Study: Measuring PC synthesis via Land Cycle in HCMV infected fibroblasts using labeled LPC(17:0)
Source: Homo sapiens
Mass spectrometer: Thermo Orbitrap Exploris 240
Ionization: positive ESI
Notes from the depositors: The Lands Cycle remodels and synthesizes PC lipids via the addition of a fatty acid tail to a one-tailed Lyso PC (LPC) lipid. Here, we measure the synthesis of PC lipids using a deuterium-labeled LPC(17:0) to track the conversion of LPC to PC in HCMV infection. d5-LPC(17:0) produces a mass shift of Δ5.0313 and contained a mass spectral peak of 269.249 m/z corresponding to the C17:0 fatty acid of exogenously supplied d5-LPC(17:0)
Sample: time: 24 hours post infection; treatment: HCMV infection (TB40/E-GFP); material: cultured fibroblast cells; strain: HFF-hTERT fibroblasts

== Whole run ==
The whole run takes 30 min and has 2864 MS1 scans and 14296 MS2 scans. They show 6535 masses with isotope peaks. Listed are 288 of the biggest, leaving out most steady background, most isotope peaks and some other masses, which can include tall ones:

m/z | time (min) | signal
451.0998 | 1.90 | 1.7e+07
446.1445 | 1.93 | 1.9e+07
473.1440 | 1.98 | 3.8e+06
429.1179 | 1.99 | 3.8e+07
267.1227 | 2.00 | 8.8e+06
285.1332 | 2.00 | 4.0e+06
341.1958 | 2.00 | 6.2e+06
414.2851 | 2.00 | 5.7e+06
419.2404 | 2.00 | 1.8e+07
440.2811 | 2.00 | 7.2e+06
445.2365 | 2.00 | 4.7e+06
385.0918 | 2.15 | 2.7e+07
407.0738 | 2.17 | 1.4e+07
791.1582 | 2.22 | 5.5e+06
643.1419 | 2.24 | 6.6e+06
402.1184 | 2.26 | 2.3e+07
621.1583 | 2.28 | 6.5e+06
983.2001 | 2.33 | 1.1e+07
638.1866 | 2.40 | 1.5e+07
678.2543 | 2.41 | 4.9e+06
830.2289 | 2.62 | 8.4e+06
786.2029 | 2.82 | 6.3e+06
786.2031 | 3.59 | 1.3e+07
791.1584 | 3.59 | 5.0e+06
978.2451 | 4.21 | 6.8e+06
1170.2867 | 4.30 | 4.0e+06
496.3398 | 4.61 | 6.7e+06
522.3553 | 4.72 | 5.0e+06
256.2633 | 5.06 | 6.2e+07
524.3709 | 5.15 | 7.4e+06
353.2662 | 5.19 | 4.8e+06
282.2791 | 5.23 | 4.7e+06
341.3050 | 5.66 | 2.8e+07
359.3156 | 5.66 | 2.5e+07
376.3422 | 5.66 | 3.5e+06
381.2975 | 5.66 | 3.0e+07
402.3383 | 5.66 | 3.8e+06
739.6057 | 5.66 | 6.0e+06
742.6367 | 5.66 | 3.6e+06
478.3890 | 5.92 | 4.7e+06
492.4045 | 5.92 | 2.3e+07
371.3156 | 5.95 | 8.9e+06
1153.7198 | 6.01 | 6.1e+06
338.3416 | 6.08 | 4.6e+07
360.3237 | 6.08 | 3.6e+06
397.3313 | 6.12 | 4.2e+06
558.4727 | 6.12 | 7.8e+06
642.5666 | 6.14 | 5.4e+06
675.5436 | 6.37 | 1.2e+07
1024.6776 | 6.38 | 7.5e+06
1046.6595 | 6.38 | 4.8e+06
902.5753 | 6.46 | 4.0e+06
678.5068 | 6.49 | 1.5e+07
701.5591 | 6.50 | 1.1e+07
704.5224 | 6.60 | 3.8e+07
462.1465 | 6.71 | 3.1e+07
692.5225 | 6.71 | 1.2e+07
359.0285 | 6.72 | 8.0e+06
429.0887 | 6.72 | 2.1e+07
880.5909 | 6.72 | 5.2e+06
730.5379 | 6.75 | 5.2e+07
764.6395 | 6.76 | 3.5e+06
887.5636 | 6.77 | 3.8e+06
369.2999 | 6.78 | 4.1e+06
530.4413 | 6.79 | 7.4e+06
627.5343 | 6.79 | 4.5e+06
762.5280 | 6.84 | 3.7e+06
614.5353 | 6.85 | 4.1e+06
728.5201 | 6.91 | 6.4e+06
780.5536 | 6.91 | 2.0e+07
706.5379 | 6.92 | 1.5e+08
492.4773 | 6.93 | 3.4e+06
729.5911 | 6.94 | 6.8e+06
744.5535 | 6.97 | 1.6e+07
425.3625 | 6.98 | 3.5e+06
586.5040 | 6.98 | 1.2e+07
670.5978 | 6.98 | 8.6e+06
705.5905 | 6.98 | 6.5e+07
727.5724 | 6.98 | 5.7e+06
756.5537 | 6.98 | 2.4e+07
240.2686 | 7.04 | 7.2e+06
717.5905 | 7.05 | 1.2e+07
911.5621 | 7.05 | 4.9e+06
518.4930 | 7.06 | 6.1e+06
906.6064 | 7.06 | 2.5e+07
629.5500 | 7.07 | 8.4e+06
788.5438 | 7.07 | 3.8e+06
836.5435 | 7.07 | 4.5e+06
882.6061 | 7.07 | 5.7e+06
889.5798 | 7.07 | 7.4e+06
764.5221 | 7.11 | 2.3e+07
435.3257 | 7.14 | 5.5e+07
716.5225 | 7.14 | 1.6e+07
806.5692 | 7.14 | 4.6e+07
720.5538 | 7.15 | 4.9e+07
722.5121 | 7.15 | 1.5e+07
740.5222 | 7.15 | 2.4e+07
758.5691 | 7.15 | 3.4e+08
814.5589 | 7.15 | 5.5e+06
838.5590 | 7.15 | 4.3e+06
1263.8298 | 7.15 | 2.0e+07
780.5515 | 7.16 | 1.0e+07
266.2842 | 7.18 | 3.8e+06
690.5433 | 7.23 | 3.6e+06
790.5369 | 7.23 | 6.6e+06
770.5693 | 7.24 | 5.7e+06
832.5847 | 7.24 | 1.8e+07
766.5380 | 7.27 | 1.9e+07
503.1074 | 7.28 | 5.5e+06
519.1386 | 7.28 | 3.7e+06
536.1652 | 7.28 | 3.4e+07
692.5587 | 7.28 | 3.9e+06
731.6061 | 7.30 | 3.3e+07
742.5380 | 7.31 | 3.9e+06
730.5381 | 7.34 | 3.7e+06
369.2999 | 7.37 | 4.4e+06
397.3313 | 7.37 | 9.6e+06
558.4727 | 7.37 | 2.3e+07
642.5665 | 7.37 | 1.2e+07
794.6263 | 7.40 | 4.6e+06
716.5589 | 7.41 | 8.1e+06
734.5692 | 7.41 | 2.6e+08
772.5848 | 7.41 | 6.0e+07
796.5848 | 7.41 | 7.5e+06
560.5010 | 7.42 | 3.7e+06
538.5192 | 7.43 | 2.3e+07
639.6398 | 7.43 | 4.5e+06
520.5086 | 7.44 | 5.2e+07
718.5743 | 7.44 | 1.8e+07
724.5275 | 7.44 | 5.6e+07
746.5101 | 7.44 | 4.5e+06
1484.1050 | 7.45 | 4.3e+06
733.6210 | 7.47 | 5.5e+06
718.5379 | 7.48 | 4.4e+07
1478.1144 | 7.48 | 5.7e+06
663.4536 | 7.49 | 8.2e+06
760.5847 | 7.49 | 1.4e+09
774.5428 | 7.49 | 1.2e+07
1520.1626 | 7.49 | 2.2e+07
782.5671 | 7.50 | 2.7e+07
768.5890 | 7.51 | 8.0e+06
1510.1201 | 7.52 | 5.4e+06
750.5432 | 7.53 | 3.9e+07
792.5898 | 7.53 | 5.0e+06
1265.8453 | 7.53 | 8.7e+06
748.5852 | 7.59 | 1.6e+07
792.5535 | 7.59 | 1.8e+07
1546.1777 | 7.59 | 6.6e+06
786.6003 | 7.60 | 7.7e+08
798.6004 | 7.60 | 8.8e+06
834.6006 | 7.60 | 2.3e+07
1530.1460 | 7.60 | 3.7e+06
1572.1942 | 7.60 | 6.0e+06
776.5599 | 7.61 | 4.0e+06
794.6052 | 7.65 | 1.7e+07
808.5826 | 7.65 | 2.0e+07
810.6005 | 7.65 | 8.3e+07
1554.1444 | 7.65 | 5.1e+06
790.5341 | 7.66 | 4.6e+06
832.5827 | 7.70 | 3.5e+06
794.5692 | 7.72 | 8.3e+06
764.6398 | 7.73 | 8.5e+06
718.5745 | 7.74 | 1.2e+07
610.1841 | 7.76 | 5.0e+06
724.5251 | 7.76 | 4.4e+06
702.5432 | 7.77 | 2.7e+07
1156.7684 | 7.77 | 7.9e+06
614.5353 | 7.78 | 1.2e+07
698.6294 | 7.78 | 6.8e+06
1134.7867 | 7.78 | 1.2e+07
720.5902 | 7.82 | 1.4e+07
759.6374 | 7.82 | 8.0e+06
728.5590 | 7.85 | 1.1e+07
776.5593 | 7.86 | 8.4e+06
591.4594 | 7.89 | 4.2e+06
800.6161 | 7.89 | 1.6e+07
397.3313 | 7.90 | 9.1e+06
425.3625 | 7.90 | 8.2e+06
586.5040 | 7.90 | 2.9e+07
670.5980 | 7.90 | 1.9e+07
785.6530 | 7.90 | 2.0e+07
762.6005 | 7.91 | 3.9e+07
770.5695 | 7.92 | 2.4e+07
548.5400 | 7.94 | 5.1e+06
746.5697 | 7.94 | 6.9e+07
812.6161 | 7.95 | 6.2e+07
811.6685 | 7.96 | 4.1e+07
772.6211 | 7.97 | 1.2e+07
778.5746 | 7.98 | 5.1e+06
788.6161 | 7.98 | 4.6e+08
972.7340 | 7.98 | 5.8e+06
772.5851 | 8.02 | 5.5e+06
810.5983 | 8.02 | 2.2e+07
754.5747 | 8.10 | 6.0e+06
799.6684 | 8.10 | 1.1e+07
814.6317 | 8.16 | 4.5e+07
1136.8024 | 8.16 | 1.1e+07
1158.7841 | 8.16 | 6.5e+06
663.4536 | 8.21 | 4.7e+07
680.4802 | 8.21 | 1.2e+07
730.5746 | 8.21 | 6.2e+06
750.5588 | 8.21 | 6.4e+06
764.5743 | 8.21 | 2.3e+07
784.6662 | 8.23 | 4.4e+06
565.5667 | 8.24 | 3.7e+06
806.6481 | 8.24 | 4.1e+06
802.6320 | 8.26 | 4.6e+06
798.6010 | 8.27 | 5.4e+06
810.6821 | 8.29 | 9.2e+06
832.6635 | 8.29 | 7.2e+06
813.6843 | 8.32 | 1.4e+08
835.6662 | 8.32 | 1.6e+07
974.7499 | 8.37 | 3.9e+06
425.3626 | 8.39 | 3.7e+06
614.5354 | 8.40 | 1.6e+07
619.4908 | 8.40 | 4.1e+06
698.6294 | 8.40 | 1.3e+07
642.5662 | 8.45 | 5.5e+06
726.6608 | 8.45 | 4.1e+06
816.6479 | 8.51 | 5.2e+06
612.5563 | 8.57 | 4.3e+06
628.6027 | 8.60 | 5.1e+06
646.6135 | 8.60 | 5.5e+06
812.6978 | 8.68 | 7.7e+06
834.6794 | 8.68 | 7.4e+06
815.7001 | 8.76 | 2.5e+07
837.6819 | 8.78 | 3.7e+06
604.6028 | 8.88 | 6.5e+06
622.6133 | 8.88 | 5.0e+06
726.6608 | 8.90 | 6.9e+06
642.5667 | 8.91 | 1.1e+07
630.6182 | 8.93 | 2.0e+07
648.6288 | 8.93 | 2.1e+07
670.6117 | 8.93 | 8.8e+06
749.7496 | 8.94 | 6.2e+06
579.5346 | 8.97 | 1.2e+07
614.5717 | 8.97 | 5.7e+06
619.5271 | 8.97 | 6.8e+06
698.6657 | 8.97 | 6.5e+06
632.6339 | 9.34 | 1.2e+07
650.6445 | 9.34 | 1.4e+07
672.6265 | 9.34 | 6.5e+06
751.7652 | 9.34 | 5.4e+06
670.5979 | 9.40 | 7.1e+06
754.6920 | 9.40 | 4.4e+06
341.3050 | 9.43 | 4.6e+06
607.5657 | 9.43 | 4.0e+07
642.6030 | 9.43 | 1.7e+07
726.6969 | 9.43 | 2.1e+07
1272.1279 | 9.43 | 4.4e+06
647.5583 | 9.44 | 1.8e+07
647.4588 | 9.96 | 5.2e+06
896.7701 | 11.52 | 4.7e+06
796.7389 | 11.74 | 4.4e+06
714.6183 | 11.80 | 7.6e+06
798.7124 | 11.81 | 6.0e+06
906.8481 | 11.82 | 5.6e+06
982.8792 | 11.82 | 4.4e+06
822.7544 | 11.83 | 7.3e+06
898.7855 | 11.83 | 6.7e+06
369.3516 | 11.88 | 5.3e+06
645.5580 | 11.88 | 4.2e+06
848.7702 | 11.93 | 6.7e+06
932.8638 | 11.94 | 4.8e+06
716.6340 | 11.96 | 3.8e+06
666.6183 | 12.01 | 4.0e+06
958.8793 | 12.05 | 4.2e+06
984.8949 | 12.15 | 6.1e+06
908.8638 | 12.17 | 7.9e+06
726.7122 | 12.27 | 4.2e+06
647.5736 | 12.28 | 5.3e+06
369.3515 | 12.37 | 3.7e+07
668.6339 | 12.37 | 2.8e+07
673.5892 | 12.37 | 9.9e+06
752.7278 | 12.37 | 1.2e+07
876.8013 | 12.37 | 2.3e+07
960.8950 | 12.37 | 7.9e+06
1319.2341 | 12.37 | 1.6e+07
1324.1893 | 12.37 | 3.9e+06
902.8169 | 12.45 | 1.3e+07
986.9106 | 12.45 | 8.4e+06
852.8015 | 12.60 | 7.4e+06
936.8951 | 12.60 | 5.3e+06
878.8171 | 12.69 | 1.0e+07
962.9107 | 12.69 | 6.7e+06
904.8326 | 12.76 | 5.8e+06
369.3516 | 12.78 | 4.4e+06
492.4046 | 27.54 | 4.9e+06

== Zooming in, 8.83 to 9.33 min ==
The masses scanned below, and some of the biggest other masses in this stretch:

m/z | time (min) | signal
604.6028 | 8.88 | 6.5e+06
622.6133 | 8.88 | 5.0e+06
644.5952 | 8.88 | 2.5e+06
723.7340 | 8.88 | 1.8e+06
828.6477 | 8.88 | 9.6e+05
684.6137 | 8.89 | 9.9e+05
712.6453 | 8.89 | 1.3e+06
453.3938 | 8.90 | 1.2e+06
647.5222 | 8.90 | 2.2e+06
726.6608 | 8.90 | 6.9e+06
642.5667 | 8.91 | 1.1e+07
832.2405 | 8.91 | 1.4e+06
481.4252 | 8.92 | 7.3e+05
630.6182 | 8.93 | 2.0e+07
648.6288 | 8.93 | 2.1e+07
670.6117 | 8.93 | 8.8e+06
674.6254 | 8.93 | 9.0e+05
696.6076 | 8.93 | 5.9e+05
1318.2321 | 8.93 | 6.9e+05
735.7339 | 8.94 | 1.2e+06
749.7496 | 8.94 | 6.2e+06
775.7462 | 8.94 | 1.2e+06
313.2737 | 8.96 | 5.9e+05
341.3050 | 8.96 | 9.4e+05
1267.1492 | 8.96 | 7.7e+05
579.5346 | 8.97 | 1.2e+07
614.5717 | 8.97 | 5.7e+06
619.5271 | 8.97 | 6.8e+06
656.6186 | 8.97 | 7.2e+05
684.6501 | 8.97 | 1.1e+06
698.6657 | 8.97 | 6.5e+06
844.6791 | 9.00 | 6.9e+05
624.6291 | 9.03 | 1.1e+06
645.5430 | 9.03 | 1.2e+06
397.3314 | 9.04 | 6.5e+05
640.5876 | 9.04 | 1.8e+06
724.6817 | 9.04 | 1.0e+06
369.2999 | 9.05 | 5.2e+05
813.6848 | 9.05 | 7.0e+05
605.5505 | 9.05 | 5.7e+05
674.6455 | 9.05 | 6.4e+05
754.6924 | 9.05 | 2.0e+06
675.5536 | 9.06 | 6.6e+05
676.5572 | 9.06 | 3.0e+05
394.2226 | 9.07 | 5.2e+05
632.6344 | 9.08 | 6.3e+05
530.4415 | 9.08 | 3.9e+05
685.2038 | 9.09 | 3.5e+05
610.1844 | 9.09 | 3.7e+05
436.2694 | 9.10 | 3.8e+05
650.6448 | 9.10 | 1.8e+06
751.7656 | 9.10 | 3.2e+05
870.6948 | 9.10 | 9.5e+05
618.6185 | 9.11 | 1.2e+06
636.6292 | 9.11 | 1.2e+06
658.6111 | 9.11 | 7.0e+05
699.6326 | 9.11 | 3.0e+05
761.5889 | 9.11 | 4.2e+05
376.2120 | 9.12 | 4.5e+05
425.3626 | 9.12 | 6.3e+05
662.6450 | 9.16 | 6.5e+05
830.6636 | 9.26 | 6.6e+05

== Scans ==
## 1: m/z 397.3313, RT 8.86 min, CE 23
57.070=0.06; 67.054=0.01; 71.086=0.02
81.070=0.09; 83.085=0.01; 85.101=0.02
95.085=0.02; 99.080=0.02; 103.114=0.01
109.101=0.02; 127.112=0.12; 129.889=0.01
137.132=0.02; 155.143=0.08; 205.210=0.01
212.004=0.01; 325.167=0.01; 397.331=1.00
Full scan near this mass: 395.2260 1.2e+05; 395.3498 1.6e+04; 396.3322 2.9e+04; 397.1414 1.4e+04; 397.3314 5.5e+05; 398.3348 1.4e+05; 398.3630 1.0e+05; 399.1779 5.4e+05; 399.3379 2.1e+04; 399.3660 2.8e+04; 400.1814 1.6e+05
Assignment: The ion is C24H45O4+. Likely class: Fatty Acyls.
Peaks: 57.070 C4H9+; 67.054 C5H7+; 71.086 C5H11+; 81.070 C6H9+; 83.085 C6H11+; 85.101 C6H13+; 95.085 C7H11+; 99.080 C6H11O+; 109.101 C8H13+; 127.112 C8H15O+; 137.132 C10H17+; 155.143 C10H19O+; 397.331 C24H45O4+ (precursor)

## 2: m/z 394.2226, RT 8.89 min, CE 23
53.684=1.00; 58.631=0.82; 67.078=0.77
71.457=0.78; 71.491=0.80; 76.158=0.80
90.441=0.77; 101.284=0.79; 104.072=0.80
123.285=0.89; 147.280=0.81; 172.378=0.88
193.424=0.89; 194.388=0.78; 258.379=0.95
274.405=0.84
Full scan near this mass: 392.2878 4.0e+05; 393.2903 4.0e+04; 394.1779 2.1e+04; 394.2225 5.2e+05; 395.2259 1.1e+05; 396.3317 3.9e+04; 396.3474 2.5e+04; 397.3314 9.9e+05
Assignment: Ion formula probably C21H32NO6+. This ion alone may not settle the call. Much of the strong signal is not assigned to this ion.

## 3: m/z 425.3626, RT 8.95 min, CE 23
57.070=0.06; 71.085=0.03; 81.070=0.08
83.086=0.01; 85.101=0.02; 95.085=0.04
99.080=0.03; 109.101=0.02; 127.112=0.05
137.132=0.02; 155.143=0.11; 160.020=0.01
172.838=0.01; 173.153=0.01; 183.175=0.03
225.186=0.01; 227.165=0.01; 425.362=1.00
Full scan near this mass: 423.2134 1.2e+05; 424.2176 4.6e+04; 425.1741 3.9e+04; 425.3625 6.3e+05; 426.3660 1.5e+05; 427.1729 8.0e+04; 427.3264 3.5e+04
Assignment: The ion is C26H49O4+. Possibly formed in the source.
Peaks: 57.070 C4H9+; 71.085 C5H11+; 81.070 C6H9+; 83.086 C6H11+; 85.101 C6H13+; 95.085 C7H11+; 99.080 C6H11O+; 109.101 C8H13+; 127.112 C8H15O+; 137.132 C10H17+; 155.143 C10H19O+; 173.153 C10H21O2+; 183.175 C12H23O+; 227.165 C13H23O3+ loss of C13H26O; 425.362 C26H49O4+ (precursor)

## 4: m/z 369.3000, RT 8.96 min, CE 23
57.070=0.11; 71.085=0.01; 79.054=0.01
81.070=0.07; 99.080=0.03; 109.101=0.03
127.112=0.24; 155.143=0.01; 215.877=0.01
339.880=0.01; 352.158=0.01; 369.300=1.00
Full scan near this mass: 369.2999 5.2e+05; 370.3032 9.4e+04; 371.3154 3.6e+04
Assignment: The ion is C22H41O4+. Possibly formed in the source.
Peaks: 57.070 C4H9+; 81.070 C6H9+; 99.080 C6H11O+; 109.101 C8H13+; 127.112 C8H15O+; 155.143 C10H19O+; 369.300 C22H41O4+ (precursor)

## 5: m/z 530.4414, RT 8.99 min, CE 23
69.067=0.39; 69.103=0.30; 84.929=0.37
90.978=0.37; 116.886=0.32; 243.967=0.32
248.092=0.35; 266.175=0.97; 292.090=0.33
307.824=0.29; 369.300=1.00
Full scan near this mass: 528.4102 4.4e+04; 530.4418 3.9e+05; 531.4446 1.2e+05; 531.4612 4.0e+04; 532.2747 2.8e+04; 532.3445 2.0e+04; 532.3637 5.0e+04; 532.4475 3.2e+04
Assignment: Ion formula probably C30H60NO6+. Much of the strong signal is not assigned to this ion.

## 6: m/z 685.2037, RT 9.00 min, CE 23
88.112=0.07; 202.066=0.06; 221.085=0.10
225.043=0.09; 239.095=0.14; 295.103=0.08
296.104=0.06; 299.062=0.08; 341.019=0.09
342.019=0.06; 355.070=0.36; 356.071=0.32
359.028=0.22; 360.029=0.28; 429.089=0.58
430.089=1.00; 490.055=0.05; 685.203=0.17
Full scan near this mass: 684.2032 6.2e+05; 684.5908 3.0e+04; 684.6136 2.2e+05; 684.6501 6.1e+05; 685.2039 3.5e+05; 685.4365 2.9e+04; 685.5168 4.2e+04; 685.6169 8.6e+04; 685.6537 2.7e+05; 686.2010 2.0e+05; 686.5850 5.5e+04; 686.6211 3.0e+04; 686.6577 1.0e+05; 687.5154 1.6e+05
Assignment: Reads as siloxane background ion. The spectrum may be mixed.

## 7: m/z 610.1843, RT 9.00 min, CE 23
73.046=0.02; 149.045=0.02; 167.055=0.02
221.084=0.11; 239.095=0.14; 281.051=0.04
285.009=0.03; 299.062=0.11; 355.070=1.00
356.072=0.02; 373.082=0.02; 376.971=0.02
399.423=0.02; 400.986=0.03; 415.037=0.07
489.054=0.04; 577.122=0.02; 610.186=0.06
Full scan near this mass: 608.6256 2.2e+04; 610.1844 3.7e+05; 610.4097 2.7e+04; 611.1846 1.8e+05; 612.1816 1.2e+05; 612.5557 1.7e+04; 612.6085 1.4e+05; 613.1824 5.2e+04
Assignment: Reads as siloxane background ion.

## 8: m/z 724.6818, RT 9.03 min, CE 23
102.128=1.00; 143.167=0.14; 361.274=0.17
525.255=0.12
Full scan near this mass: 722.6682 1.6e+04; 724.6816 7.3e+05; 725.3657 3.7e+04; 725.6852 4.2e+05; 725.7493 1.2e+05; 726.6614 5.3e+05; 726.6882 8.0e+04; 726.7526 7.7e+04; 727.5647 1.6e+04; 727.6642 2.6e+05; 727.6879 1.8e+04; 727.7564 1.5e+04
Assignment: Ion formula probably C45H90NO5+. This scan alone may not settle the call.
Peaks: 102.128 C6H16N+; 361.274 C23H37O3+

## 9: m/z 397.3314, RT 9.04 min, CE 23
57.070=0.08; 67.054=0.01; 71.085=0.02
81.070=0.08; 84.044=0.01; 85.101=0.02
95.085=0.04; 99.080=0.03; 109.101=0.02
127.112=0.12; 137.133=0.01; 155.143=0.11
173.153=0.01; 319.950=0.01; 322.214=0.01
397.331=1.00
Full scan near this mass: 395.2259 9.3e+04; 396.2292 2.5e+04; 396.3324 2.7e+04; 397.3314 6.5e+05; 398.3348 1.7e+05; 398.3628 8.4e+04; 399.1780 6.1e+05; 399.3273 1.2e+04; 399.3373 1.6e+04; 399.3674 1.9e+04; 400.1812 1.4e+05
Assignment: The ion is C24H45O4+.
Peaks: 57.070 C4H9+; 67.054 C5H7+; 71.085 C5H11+; 81.070 C6H9+; 85.101 C6H13+; 95.085 C7H11+; 99.080 C6H11O+; 109.101 C8H13+; 127.112 C8H15O+; 137.133 C10H17+; 155.143 C10H19O+; 173.153 C10H21O2+; 397.331 C24H45O4+ (precursor)

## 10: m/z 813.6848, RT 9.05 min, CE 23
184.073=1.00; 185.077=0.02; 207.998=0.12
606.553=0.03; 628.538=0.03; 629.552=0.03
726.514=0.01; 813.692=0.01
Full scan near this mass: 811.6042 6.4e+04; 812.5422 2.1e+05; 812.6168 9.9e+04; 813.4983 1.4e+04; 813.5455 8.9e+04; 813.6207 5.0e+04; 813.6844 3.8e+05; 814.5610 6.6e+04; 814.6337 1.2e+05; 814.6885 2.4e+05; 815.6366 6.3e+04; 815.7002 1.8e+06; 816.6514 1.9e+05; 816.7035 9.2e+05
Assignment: Fragments are those of a sphingomyelin. Mass fits SM 42:2;O2, C47H93N2O6P, as [M+H]+. Only the total of carbons and double bonds is known.
Peaks: 184.073 C5H15NO4P+; 813.692 C47H94N2O6P+ (precursor)

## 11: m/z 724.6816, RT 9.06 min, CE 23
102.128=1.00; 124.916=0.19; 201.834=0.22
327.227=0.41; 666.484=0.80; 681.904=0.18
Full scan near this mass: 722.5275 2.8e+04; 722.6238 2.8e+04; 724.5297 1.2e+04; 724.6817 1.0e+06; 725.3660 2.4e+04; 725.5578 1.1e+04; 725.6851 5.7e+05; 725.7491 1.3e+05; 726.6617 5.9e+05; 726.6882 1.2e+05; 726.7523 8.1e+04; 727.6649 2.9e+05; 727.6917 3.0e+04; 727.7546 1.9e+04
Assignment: Ion formula probably C45H90NO5+. Much of the strong signal is not assigned to this ion.

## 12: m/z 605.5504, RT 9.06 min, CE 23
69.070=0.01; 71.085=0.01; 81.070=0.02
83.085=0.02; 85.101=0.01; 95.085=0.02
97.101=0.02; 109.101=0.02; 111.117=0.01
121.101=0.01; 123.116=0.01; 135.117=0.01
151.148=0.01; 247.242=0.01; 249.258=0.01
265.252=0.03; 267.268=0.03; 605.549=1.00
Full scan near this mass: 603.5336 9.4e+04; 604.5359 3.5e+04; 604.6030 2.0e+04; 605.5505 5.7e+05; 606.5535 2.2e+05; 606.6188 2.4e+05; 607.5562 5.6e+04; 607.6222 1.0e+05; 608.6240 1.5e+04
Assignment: The ion is C39H73O4+.
Peaks: 69.070 C5H9+; 71.085 C5H11+; 81.070 C6H9+; 83.085 C6H11+; 85.101 C6H13+; 95.085 C7H11+; 97.101 C7H13+; 109.101 C8H13+; 111.117 C8H15+; 121.101 C9H13+; 123.116 C9H15+; 135.117 C10H15+; 151.148 C11H19+; 247.242 C18H31+; 249.258 C18H33+; 265.252 C18H33O+; 267.268 C18H35O+; 605.549 C39H73O4+ (precursor)

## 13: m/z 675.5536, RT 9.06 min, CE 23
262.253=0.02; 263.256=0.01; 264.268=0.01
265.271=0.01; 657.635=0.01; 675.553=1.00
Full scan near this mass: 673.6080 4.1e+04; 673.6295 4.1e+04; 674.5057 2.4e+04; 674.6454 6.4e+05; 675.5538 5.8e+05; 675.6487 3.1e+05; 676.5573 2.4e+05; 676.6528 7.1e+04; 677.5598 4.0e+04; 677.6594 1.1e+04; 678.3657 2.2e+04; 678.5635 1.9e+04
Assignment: The ion is C40H76NaO6+. This ion alone may not settle the call.

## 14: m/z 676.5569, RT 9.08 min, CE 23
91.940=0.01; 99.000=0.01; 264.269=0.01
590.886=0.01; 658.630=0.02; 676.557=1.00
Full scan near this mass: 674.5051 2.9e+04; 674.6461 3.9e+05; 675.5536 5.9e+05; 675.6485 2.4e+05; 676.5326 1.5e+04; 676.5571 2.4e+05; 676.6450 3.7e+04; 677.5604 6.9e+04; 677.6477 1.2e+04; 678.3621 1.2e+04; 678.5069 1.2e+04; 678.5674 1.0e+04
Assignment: Reads as inorganic or metal-containing ion.

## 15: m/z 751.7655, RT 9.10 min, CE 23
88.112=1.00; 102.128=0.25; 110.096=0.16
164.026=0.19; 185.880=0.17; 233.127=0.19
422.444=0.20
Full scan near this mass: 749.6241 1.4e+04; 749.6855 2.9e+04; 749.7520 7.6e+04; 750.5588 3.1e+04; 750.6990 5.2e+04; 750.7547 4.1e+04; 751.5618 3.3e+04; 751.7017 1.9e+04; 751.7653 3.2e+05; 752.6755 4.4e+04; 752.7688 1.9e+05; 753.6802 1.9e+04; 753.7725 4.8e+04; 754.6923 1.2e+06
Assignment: Formula candidates: C48H99N2O3+, score 0.27.

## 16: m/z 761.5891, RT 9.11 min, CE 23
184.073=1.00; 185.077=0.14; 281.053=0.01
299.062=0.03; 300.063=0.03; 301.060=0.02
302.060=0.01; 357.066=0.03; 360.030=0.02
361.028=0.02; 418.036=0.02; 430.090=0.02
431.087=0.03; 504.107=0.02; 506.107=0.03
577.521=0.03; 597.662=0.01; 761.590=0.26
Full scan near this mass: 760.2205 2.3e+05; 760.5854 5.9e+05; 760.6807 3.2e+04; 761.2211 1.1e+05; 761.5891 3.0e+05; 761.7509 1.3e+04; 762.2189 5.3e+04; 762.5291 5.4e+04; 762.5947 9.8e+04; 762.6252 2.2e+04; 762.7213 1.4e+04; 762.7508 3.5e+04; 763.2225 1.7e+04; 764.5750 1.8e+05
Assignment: Lipid PC 34:1 (C42H82NO8P, [M+H]+); chains and positions are not fixed. The selected precursor is its M+1 isotope peak.

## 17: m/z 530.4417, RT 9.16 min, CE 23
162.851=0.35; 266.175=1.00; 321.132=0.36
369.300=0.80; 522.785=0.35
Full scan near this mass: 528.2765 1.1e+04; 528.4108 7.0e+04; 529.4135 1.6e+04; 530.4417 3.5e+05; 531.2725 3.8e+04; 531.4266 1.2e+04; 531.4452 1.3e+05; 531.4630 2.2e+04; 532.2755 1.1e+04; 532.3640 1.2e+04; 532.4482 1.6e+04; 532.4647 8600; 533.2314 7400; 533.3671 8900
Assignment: Ion formula probably C30H60NO6+.
Peaks: 266.175 C15H24NO3+; 369.300 C22H41O4+ loss of C8H19NO2

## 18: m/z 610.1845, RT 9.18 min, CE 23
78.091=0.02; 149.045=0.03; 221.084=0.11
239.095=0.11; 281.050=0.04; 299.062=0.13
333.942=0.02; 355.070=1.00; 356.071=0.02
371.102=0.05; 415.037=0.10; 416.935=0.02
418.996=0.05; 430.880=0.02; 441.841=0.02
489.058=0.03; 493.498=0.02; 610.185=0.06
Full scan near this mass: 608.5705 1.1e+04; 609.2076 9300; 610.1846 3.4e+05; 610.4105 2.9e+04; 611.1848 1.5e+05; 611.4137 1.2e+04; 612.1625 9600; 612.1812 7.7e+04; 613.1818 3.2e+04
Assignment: Reads as siloxane background ion.

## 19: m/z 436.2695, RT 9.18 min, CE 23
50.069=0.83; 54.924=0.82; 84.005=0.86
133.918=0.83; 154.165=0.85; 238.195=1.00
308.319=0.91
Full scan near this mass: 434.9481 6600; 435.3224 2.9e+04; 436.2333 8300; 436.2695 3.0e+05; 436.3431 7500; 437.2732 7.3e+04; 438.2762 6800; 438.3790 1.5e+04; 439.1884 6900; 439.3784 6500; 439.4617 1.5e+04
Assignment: Ion formula probably C24H38NO6+. This scan alone may not settle the call. Much of the strong signal is not assigned to this ion.

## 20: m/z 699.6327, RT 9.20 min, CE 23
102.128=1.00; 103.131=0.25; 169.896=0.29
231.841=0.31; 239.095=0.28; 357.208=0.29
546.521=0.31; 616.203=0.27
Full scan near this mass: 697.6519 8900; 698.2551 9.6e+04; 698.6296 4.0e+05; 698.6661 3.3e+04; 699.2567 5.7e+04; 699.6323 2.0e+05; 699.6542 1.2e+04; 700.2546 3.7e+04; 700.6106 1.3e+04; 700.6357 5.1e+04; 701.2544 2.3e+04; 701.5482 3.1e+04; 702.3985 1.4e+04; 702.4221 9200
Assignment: Ion formula probably C42H84NO6+. The selected precursor is its M+1 isotope peak.

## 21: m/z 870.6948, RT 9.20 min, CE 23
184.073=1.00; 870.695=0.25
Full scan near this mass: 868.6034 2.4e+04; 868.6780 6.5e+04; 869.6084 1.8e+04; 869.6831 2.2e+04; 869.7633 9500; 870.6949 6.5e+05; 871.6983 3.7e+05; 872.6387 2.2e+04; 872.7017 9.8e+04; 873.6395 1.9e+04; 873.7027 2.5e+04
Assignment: Likely the lipid PC 42:2 (C50H96NO8P, [M+H]+). This scan alone may not settle the call.
Peaks: 184.073 C5H15NO4P+; 870.695 C50H97NO8P+ (precursor)

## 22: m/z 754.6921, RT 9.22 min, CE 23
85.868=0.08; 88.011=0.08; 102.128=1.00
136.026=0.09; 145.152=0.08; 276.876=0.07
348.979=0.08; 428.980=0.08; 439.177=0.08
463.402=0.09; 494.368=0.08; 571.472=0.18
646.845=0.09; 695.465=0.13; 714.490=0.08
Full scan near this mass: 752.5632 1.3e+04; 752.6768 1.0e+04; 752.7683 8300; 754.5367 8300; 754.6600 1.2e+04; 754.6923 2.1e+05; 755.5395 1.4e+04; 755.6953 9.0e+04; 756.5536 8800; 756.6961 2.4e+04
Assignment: Ion formula probably C46H92NO6+.

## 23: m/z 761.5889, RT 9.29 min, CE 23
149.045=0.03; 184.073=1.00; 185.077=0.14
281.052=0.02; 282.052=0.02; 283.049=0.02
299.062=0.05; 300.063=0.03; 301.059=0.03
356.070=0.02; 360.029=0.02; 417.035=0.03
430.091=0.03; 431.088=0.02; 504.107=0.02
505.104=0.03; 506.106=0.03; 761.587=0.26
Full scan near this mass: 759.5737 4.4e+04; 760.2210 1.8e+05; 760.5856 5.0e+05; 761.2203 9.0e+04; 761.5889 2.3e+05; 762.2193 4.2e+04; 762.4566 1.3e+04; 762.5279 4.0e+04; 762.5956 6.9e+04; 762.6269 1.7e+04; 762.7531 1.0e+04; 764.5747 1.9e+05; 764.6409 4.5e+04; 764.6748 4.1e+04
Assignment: Lipid PC 34:1 (C42H82NO8P, [M+H]+); chains and positions are not fixed. The selected precursor is its M+1 isotope peak.

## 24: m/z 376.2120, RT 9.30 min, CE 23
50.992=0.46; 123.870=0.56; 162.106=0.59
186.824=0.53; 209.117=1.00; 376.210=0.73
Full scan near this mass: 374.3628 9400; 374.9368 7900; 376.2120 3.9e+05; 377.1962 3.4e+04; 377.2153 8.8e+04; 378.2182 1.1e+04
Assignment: Ion formula probably C21H30NO5+. This scan alone may not settle the call. Much of the strong signal is not assigned to this ion.

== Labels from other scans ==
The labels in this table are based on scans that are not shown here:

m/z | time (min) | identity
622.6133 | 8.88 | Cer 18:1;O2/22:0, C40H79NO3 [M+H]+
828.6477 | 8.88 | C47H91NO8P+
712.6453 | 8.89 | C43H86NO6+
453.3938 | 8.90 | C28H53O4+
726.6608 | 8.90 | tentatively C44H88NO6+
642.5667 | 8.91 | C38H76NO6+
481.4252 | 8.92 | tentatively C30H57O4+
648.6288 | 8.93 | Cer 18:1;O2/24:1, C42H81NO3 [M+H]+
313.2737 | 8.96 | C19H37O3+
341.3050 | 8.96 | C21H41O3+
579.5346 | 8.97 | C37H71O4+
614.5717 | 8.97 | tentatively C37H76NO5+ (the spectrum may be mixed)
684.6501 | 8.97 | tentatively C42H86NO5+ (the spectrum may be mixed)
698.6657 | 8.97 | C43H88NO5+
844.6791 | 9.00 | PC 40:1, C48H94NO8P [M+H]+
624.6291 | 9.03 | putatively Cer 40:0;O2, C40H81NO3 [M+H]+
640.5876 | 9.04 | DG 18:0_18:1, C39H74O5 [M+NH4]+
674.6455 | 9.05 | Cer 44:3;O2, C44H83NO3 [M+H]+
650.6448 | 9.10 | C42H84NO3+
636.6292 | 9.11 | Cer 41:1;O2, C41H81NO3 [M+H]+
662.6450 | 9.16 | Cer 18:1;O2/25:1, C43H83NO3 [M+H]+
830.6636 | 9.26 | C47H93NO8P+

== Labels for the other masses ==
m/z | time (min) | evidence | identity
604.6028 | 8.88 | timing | probably [M+H-H2O]+ of the molecule that gives 622.6133 (Cer 18:1;O2/22:0)
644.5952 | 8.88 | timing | probably [M+Na]+ of the molecule that gives 622.6133 (Cer 18:1;O2/22:0)
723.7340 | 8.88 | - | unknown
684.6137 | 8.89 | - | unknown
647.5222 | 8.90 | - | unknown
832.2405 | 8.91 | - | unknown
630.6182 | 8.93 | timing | probably [M+H-H2O]+ of the molecule that gives 648.6288 (Cer 18:1;O2/24:1)
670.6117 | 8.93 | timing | probably [M+Na]+ of the molecule that gives 648.6288 (Cer 18:1;O2/24:1)
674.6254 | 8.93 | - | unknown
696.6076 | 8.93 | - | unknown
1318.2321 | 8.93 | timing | probably [2M+Na]+ of the molecule that gives 648.6288 (Cer 18:1;O2/24:1)
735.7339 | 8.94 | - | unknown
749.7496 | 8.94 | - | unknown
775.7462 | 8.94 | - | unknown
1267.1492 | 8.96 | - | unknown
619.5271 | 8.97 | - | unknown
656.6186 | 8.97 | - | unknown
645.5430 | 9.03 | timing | probably [M+Na]+ of the molecule that gives 640.5876 (DG 18:0_18:1)
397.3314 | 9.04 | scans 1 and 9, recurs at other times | C24H45O4+ (perhaps background, or a peak's tail)
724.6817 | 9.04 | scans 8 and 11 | tentatively C45H90NO5+
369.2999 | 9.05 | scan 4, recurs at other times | C22H41O4+ (perhaps background, or a peak's tail)
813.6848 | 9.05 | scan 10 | SM 42:2;O2, C47H93N2O6P [M+H]+
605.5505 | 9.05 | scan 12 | C39H73O4+
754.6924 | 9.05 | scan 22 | tentatively C46H92NO6+
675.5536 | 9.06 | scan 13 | probably C40H76NaO6+
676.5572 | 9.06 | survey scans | probably an isotope peak of 675.5536
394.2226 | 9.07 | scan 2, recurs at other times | tentatively C21H32NO6+ (the spectrum may be mixed) (perhaps background, or a peak's tail)
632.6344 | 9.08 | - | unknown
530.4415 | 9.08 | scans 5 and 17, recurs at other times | tentatively C30H60NO6+ (the spectrum may be mixed) (perhaps background, or a peak's tail)
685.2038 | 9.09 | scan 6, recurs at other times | probably a siloxane background ion (perhaps background, or a peak's tail)
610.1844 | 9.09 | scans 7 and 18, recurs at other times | probably a siloxane background ion (perhaps background, or a peak's tail)
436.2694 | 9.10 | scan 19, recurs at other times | tentatively C24H38NO6+ (the spectrum may be mixed) (perhaps background, or a peak's tail)
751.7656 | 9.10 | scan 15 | unknown
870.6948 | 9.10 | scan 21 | likely PC 42:2, C50H96NO8P [M+H]+
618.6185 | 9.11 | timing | probably [M+H-H2O]+ of the molecule that gives 636.6292 (Cer 41:1;O2)
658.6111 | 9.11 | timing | probably [M+Na]+ of the molecule that gives 636.6292 (Cer 41:1;O2)
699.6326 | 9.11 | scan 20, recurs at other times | perhaps an isotope peak of C42H84NO6+ (perhaps background, or a peak's tail)
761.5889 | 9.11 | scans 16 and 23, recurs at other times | perhaps an isotope peak of C42H83NO8P+ (perhaps background, or a peak's tail)
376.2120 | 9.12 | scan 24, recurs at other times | tentatively C21H30NO5+ (the spectrum may be mixed) (perhaps background, or a peak's tail)
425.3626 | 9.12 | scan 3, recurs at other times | C26H49O4+ (perhaps background, or a peak's tail)

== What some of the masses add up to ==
- At 8.88 min, 3 masses probably come from one molecule, Cer 18:1;O2/22:0 (C40H79NO3): 622.6133 [M+H]+, 644.5952 [M+Na]+ and 604.6028 [M+H-H2O]+.
- At 8.93 min, 4 masses probably come from one molecule, Cer 18:1;O2/24:1 (C42H81NO3): 648.6288 [M+H]+, 670.6117 [M+Na]+, 630.6182 [M+H-H2O]+ and 1318.2321 [2M+Na]+.
- At 9.04 min, 2 masses probably come from one molecule, DG 18:0_18:1 (C39H74O5): 640.5876 [M+NH4]+ and 645.5430 [M+Na]+.
- At 9.11 min, 3 masses probably come from one molecule, Cer 41:1;O2 (C41H81NO3): 636.6292 [M+H]+, 658.6111 [M+Na]+ and 618.6185 [M+H-H2O]+.